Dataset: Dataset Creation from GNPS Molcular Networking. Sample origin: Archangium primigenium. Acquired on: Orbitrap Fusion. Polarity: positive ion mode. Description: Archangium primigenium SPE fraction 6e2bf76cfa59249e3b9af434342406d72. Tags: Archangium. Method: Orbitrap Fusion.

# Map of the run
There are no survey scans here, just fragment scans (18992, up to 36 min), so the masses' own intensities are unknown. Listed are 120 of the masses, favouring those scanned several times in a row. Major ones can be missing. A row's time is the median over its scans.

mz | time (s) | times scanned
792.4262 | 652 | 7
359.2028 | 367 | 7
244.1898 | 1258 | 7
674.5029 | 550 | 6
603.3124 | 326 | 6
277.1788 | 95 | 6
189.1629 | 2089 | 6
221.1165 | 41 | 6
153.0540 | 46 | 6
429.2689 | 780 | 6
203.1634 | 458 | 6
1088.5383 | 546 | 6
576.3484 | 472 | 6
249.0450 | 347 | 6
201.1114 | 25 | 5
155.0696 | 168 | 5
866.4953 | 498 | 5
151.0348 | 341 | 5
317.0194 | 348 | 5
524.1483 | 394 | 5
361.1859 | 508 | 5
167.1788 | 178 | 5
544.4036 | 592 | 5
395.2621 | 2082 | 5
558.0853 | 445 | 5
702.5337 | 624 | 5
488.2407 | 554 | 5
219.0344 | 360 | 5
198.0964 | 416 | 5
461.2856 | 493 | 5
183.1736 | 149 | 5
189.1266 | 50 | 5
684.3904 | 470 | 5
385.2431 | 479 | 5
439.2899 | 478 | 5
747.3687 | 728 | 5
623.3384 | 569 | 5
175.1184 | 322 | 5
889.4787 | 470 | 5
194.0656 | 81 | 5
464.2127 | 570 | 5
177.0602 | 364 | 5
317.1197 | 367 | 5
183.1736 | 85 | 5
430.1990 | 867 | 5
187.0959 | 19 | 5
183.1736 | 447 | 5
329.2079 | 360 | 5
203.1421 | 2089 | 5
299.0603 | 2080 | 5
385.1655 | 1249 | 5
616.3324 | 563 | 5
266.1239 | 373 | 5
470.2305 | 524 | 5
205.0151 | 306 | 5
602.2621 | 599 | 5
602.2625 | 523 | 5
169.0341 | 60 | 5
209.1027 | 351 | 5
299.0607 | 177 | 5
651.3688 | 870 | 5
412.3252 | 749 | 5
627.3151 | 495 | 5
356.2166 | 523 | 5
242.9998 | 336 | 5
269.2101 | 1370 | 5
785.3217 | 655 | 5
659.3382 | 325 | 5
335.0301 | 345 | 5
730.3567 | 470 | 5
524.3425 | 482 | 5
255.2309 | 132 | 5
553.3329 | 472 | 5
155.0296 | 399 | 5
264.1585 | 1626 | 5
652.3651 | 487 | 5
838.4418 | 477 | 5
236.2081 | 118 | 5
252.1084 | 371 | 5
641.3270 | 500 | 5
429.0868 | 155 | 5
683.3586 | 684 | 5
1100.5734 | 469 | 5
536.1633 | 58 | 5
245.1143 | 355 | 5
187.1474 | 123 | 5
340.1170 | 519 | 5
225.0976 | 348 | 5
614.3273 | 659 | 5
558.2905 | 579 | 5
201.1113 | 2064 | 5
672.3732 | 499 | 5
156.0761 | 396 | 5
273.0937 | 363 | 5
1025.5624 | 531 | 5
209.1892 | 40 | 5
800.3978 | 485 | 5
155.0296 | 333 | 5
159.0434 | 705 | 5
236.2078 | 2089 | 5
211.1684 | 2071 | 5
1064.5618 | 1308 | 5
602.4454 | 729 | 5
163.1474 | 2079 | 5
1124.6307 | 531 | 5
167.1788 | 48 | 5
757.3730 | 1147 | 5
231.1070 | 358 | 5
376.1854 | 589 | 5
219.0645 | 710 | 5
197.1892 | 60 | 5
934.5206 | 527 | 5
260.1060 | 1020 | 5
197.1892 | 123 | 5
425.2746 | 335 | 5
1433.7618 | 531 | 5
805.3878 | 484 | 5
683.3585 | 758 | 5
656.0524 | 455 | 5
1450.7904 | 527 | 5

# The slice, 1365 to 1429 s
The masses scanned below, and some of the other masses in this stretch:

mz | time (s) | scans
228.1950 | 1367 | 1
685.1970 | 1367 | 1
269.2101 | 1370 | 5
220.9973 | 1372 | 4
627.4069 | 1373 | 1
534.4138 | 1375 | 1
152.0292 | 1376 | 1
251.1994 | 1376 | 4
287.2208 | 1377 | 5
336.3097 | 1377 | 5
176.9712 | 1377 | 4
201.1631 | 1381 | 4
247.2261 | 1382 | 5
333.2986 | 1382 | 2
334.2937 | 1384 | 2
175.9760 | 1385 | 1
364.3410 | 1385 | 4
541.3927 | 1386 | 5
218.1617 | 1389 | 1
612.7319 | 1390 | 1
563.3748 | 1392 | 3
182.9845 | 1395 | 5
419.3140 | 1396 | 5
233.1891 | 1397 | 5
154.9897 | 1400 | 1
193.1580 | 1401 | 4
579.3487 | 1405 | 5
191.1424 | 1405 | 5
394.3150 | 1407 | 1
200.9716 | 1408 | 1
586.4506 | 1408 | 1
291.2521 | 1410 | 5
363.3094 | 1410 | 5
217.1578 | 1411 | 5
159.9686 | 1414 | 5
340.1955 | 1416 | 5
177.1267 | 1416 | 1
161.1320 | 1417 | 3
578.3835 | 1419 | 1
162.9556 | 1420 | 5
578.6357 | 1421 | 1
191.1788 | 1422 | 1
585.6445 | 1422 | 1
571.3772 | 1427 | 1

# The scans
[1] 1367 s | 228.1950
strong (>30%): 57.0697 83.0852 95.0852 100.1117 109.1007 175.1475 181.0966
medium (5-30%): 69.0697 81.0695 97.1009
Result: The ion is C13H26NO2+. Estimated probability 1.00.
Peaks: 57.0697 C4H9+; 69.0697 C5H9+; 81.0695 C6H9+; 83.0852 C6H11+; 95.0852 C7H11+; 97.1009 C7H13+; 109.1007 C8H13+; 175.1475 C13H19+ (loss of 2 H2O + NH3)

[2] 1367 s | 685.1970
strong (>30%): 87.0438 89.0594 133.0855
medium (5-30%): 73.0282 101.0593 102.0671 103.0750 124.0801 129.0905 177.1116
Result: Small ions: 133.0855 C6H13O3+, 129.0905 C7H13O2+, 103.0750 C5H11O2+, 101.0593 C5H9O2+, 89.0594 C4H9O2+, 87.0438 C4H7O2+, 73.0282 C3H5O2+. Commonly read as 133.0855 (polyethylene glycol unit), 89.0594 (polyethylene glycol unit), though other structures fit.

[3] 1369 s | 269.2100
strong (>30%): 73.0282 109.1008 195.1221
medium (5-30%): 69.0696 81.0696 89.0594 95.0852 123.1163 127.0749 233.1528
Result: C16H29O3+; most likely C16H28O3 as [M+H]+. No structure assigned. Estimated probability 0.78.
Peaks: 69.0696 C5H9+; 73.0282 C3H5O2+; 81.0696 C6H9+; 95.0852 C7H11+; 109.1008 C8H13+; 123.1163 C9H15+; 127.0749 C7H11O2+

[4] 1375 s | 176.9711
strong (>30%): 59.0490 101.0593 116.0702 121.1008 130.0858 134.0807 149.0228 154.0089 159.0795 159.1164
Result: Unassigned.

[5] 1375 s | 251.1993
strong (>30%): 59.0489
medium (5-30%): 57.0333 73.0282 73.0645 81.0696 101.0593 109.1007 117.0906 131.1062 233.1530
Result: C16H27O2+; most likely C16H26O2 as [M+H]+. No structure assigned. Estimated probability 0.78.
Peaks: 57.0333 C3H5O+; 59.0489 C3H7O+; 73.0282 C3H5O2+; 73.0645 C4H9O+; 81.0696 C6H9+; 101.0593 C5H9O2+; 109.1007 C8H13+; 117.0906 C6H13O2+; 131.1062 C7H15O2+

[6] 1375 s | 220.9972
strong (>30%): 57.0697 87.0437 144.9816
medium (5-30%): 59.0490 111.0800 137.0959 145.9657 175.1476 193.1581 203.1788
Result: Precursor loses C2H5NO2 to 145.9657.

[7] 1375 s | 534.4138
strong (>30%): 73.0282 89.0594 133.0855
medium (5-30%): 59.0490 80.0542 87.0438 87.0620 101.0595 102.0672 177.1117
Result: Ion formula probably C32H56NO5+. Estimated probability 0.52.
Peaks: 59.0490 C3H7O+; 73.0282 C3H5O2+; 87.0438 C4H7O2+; 101.0595 C5H9O2+

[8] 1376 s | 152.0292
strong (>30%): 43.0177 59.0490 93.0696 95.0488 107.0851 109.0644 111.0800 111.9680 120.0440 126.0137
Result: Unknown.

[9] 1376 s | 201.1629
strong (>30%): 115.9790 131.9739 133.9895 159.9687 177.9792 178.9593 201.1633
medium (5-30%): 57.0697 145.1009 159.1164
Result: Ion formula probably C15H21+. Some main peaks are unassigned, so the spectrum may be mixed.

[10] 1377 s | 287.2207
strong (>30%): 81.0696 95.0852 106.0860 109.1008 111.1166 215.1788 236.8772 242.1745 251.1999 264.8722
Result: C16H31O4+; most likely C16H30O4 as [M+H]+. No structure assigned. Estimated probability 0.90.
Peaks: 81.0696 C6H9+; 95.0852 C7H11+; 109.1008 C8H13+; 111.1166 C8H15+; 215.1788 C16H23+; 251.1999 C16H27O2+ (loss of 2 H2O)

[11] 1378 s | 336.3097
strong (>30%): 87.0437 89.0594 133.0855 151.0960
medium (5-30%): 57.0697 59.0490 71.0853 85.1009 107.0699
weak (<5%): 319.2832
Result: [M+NH4]+ of C18H38O4; a weak lead is Triethylene Glycol Monododecyl Ether, CCCCCCCCCCCCOCCOCCOCCO or something close to it. Estimated probability 0.50. Class: Organooxygen compounds.
Peaks: 57.0697 C4H9+; 59.0490 C3H7O+; 71.0853 C5H11+; 85.1009 C6H13+; 87.0437 C4H7O2+; 107.0699 C4H11O3+; 151.0960 C6H15O4+

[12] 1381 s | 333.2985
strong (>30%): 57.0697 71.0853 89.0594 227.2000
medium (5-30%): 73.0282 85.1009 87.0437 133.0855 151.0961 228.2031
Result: The ion is C19H41O4+. Estimated probability 0.98. Class: Organooxygen compounds.
Peaks: 57.0697 C4H9+; 71.0853 C5H11+; 73.0282 C3H5O2+; 85.1009 C6H13+; 87.0437 C4H7O2+; 151.0961 C6H15O4+

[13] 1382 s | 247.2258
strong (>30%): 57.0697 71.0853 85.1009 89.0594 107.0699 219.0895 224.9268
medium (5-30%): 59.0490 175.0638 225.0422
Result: Tentative formulas, best first: C14H31O3+ 0.56. The first would be C14H30O3 as [M+H]+. If C14H31O3+: assigned ions: 107.0699 C4H11O3+, 85.1009 C6H13+, 71.0853 C5H11+, 59.0490 C3H7O+, 57.0697 C4H9+.

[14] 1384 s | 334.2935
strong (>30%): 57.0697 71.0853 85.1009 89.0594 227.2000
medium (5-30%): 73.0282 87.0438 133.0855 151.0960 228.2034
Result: Ion formula probably C18H40NO4+. Estimated probability 0.59.
Peaks: 57.0697 C4H9+; 71.0853 C5H11+; 73.0282 C3H5O2+; 85.1009 C6H13+; 87.0438 C4H7O2+; 151.0960 C6H15O4+
Structure candidates for C18H36O4 [M+NH4]+, most likely first: 2-[2-(2-dodec-1-enoxyethoxy)ethoxy]ethanol, CCCCCCCCCCC=COCCOCCOCCO: 0.25; not listed: 0.75

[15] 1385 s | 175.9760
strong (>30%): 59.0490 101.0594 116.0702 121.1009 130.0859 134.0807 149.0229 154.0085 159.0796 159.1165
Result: Unknown.

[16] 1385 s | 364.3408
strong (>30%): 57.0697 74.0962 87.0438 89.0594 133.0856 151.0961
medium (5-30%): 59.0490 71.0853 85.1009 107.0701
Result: Ion formula probably C20H46NO4+. Estimated probability 0.83.
Peaks: 57.0697 C4H9+; 59.0490 C3H7O+; 71.0853 C5H11+; 85.1009 C6H13+; 87.0438 C4H7O2+; 107.0701 C4H11O3+; 151.0961 C6H15O4+

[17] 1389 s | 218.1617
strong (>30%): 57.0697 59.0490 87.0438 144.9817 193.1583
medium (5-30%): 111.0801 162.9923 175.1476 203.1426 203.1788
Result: Small ions: 57.0697 C4H9+.

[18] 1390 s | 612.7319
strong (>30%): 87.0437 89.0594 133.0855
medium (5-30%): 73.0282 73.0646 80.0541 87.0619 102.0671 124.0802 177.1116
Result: Small ions: 133.0855 C6H13O3+, 89.0594 C4H9O2+, 87.0437 C4H7O2+, 73.0646 C4H9O+, 73.0282 C3H5O2+. Commonly read as 133.0855 (polyethylene glycol unit), 89.0594 (polyethylene glycol unit), though other structures fit.

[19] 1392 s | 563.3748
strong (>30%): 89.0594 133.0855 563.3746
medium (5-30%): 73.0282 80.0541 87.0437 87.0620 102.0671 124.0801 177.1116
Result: C27H56NaO10+; most likely C27H56O10 as [M+Na]+. No structure assigned. Another ion of the same compound would help confirm this. Estimated probability 0.88.
Peaks: 73.0282 C3H5O2+; 87.0437 C4H7O2+; 89.0594 C4H9O2+; 133.0855 C6H13O3+; 177.1116 C8H17O4+; 563.3746 precursor

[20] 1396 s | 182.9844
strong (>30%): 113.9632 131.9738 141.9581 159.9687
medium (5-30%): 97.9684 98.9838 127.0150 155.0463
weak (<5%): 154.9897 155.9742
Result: Likely iron adduct ion: FeC5H7N2O2+. Estimated probability 0.93.

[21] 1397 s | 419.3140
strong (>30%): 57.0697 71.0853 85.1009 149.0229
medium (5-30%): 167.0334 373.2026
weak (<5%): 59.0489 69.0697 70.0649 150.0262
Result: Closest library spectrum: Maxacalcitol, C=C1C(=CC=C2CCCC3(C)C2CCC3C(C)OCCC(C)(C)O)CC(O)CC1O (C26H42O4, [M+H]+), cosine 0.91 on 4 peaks; too weak to name it. Tentative formulas, best first: C26H43O4+ 0.74. If C26H43O4+: assigned product ions: 167.0334 C8H7O4+, 149.0229 C8H5O3+, 85.1009 C6H13+, 71.0853 C5H11+, 57.0697 C4H9+.

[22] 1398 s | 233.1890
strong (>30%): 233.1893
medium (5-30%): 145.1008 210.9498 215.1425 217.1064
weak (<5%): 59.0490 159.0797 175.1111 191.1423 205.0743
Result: Ion formula probably C16H25O+. This spectrum alone may not be enough to confirm it. Estimated probability 0.84.
Peaks: 59.0490 C3H7O+; 145.1008 C11H13+ (loss of C5H12O); 175.1111 C12H15O+ (loss of C4H10); 191.1423 C13H19O+ (loss of C3H6); 233.1893 precursor

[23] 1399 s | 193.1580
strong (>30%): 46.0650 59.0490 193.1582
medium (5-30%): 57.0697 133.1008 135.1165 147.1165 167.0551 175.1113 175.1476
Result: C13H21O+; most likely C13H20O as [M+H]+. No structure assigned. Estimated probability 0.80.
Peaks: 57.0697 C4H9+; 59.0490 C3H7O+; 133.1008 C10H13+ (loss of C3H8O); 135.1165 C10H15+ (loss of C3H6O); 147.1165 C11H15+ (loss of C2H6O); 175.1476 C13H19+ (loss of H2O); 193.1582 precursor

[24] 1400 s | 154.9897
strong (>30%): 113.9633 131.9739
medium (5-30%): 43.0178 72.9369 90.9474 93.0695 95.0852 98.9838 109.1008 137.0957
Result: Likely iron adduct ion: FeC4H7N2O+. Estimated probability 0.95.

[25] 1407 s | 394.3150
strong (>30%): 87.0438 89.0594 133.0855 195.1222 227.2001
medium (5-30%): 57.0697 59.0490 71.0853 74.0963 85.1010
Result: Ion formula probably C20H44NO6+. Estimated probability 0.84.
Peaks: 57.0697 C4H9+; 59.0490 C3H7O+; 71.0853 C5H11+; 85.1010 C6H13+; 87.0438 C4H7O2+; 89.0594 C4H9O2+; 133.0855 C6H13O3+; 195.1222 C8H19O5+

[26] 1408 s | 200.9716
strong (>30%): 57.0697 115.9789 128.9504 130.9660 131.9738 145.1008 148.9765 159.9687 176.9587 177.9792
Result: Reads as inorganic or metal-containing ion. Estimated probability 0.80.

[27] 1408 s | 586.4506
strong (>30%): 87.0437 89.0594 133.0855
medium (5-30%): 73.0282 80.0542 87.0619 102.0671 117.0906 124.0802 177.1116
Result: Ion formula probably C29H64NO10+. Estimated probability 0.52.
Peaks: 73.0282 C3H5O2+; 87.0437 C4H7O2+; 89.0594 C4H9O2+; 117.0906 C6H13O2+; 133.0855 C6H13O3+; 177.1116 C8H17O4+

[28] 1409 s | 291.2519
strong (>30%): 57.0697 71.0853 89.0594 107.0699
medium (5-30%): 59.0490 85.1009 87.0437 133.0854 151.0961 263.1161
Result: [M+H]+ of C16H34O4; a weak lead is 2-[2-(2-decoxyethoxy)ethoxy]ethanol, CCCCCCCCCCOCCOCCOCCO or something close to it. Estimated probability 0.55. Class: Organooxygen compounds.
Peaks: 57.0697 C4H9+; 59.0490 C3H7O+; 71.0853 C5H11+; 85.1009 C6H13+; 87.0437 C4H7O2+; 107.0699 C4H11O3+; 151.0961 C6H15O4+

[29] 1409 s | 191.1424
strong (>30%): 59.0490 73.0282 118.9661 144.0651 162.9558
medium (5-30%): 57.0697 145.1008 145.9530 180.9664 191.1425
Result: Ion formula probably C13H19O+. Some main peaks are unassigned, so the spectrum may be mixed.

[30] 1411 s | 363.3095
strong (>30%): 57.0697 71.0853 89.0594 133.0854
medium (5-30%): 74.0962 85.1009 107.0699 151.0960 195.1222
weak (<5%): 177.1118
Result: [M+H]+ of C20H42O5; a weak lead is 2-[2-[2-[2-(5-methylundecoxy)ethoxy]ethoxy]ethoxy]ethanol, CCCCCCC(C)CCCCOCCOCCOCCOCCO or something close to it. Estimated probability 0.52. Class: Organooxygen compounds.
Peaks: 57.0697 C4H9+; 71.0853 C5H11+; 85.1009 C6H13+; 107.0699 C4H11O3+; 151.0960 C6H15O4+; 195.1222 C8H19O5+

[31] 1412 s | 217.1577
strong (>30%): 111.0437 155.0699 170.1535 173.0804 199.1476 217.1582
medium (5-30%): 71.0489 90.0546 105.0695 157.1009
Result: Ion formula probably C15H21O+.

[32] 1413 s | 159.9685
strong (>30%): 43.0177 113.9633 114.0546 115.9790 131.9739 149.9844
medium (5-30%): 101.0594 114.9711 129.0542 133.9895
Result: Likely iron adduct ion: FeC3H6NO3+. Estimated probability 0.97.

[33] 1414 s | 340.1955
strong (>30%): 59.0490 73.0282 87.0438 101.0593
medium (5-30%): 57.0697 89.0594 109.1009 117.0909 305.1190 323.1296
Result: C14H30NO8+; most likely C14H26O8 as [M+NH4]+. No structure assigned. Estimated probability 0.86.
Peaks: 57.0697 C4H9+; 59.0490 C3H7O+; 73.0282 C3H5O2+; 87.0438 C4H7O2+; 89.0594 C4H9O2+; 101.0593 C5H9O2+; 109.1009 C8H13+; 117.0909 C6H13O2+

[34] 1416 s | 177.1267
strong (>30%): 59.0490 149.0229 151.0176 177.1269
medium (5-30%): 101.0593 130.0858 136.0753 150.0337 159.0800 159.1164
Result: C12H17O+; most likely C12H16O as [M+H]+. No structure assigned.

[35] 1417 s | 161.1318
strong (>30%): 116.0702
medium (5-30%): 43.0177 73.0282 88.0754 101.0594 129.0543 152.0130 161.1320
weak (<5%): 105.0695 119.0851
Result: Ion formula probably C12H17+. This spectrum alone may not be enough to confirm it. Some main peaks are unassigned, so the spectrum may be mixed.

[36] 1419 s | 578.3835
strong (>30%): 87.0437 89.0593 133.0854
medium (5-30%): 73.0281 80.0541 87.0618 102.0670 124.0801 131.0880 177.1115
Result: Small ions: 133.0854 C6H13O3+, 89.0593 C4H9O2+, 87.0437 C4H7O2+, 73.0281 C3H5O2+. Commonly read as 133.0854 (polyethylene glycol unit), 89.0593 (polyethylene glycol unit), though other structures fit.

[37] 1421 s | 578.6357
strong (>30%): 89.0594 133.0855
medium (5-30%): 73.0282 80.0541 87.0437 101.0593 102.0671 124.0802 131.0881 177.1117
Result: Small ions: 133.0855 C6H13O3+, 101.0593 C5H9O2+, 89.0594 C4H9O2+, 87.0437 C4H7O2+, 73.0282 C3H5O2+. Commonly read as 133.0855 (polyethylene glycol unit), 89.0594 (polyethylene glycol unit), though other structures fit.

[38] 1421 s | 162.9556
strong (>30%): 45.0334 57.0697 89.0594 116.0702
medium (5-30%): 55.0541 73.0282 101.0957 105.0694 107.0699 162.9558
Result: Unassigned.

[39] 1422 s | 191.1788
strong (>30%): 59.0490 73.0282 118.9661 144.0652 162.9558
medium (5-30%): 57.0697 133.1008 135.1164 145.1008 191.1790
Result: Ion formula probably C14H23+. This spectrum alone may not be enough to confirm it. Some main peaks are unassigned, so the spectrum may be mixed.

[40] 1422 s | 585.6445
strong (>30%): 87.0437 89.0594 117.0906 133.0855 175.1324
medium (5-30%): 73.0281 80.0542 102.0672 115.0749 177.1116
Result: Small ions: 133.0855 C6H13O3+, 117.0906 C6H13O2+, 115.0749 C6H11O2+, 89.0594 C4H9O2+, 87.0437 C4H7O2+, 73.0281 C3H5O2+. Commonly read as 133.0855 (polyethylene glycol unit), 89.0594 (polyethylene glycol unit), though other structures fit.

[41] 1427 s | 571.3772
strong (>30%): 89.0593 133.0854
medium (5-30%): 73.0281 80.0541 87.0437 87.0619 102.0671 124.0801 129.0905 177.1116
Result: Small ions: 133.0854 C6H13O3+, 129.0905 C7H13O2+, 89.0593 C4H9O2+, 87.0437 C4H7O2+, 73.0281 C3H5O2+. Commonly read as 133.0854 (polyethylene glycol unit), 89.0593 (polyethylene glycol unit), though other structures fit.

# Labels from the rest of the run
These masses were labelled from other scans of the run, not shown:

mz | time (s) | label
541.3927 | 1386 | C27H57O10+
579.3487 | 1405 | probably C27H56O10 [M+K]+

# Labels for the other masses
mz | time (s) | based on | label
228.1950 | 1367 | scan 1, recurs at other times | C13H26NO2+ (perhaps background, or a peak's tail)
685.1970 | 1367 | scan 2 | not assigned
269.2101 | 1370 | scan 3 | probably C16H28O3 [M+H]+
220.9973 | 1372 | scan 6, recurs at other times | not assigned (perhaps background, or a peak's tail)
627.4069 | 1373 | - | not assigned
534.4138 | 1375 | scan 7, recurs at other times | tentatively C32H56NO5+ (perhaps background, or a peak's tail)
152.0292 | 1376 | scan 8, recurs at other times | not assigned (perhaps background, or a peak's tail)
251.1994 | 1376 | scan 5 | probably C16H26O2 [M+H]+
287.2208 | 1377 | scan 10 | probably C16H30O4 [M+H]+
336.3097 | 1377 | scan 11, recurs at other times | tentatively Triethylene Glycol Monododecyl Ether or an isomer, C18H38O4 [M+NH4]+, usually a lab contaminant (perhaps background, or a peak's tail)
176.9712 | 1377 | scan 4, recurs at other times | not assigned (perhaps background, or a peak's tail)
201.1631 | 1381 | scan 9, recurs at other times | tentatively C15H21+ (the spectrum may be mixed) (perhaps background, or a peak's tail)
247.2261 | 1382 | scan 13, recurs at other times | not assigned (perhaps background, or a peak's tail)
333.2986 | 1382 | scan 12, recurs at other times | C19H41O4+ (perhaps background, or a peak's tail)
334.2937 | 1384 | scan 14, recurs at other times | tentatively C18H40NO4+ (perhaps background, or a peak's tail)
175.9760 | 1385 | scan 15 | not assigned
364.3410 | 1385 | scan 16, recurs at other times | tentatively C20H46NO4+ (perhaps background, or a peak's tail)
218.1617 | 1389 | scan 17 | not assigned
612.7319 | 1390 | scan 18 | not assigned
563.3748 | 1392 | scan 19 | probably C27H56O10 [M+Na]+
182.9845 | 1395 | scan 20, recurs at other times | probably an iron adduct ion (perhaps background, or a peak's tail)
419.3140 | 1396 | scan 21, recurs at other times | not assigned (perhaps background, or a peak's tail)
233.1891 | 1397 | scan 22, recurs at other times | tentatively C16H25O+ (perhaps background, or a peak's tail)
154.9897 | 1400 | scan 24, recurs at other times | probably an iron adduct ion (perhaps background, or a peak's tail)
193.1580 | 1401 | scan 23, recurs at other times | probably C13H20O [M+H]+ (perhaps background, or a peak's tail)
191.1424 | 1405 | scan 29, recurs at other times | tentatively C13H19O+ (the spectrum may be mixed) (perhaps background, or a peak's tail)
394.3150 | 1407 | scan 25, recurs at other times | tentatively C20H44NO6+ (perhaps background, or a peak's tail)
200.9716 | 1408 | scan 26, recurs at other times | probably an inorganic or metal-containing ion (perhaps background, or a peak's tail)
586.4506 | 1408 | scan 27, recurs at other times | tentatively C29H64NO10+ (perhaps background, or a peak's tail)
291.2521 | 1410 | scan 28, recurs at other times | tentatively 2-[2-(2-decoxyethoxy)ethoxy]ethanol or an isomer, C16H34O4 [M+H]+, usually a lab contaminant (perhaps background, or a peak's tail)
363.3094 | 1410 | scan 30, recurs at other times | tentatively 2-[2-[2-[2-(5-methylundecoxy)ethoxy]ethoxy]ethoxy]ethanol or an isomer, C20H42O5 [M+H]+, usually a lab contaminant (perhaps background, or a peak's tail)
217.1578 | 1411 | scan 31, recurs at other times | tentatively C15H21O+ (perhaps background, or a peak's tail)
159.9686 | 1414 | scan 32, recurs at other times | probably an iron adduct ion (perhaps background, or a peak's tail)
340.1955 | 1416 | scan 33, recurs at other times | probably C14H26O8 [M+NH4]+ (perhaps background, or a peak's tail)
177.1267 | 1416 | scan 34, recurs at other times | probably C12H16O [M+H]+ (perhaps background, or a peak's tail)
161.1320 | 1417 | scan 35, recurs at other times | tentatively C12H17+ (the spectrum may be mixed) (perhaps background, or a peak's tail)
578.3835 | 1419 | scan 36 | not assigned
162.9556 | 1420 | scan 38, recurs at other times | not assigned (perhaps background, or a peak's tail)
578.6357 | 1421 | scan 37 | not assigned
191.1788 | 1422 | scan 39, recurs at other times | tentatively C14H23+ (the spectrum may be mixed) (perhaps background, or a peak's tail)
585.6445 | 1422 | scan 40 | not assigned
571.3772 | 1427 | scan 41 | not assigned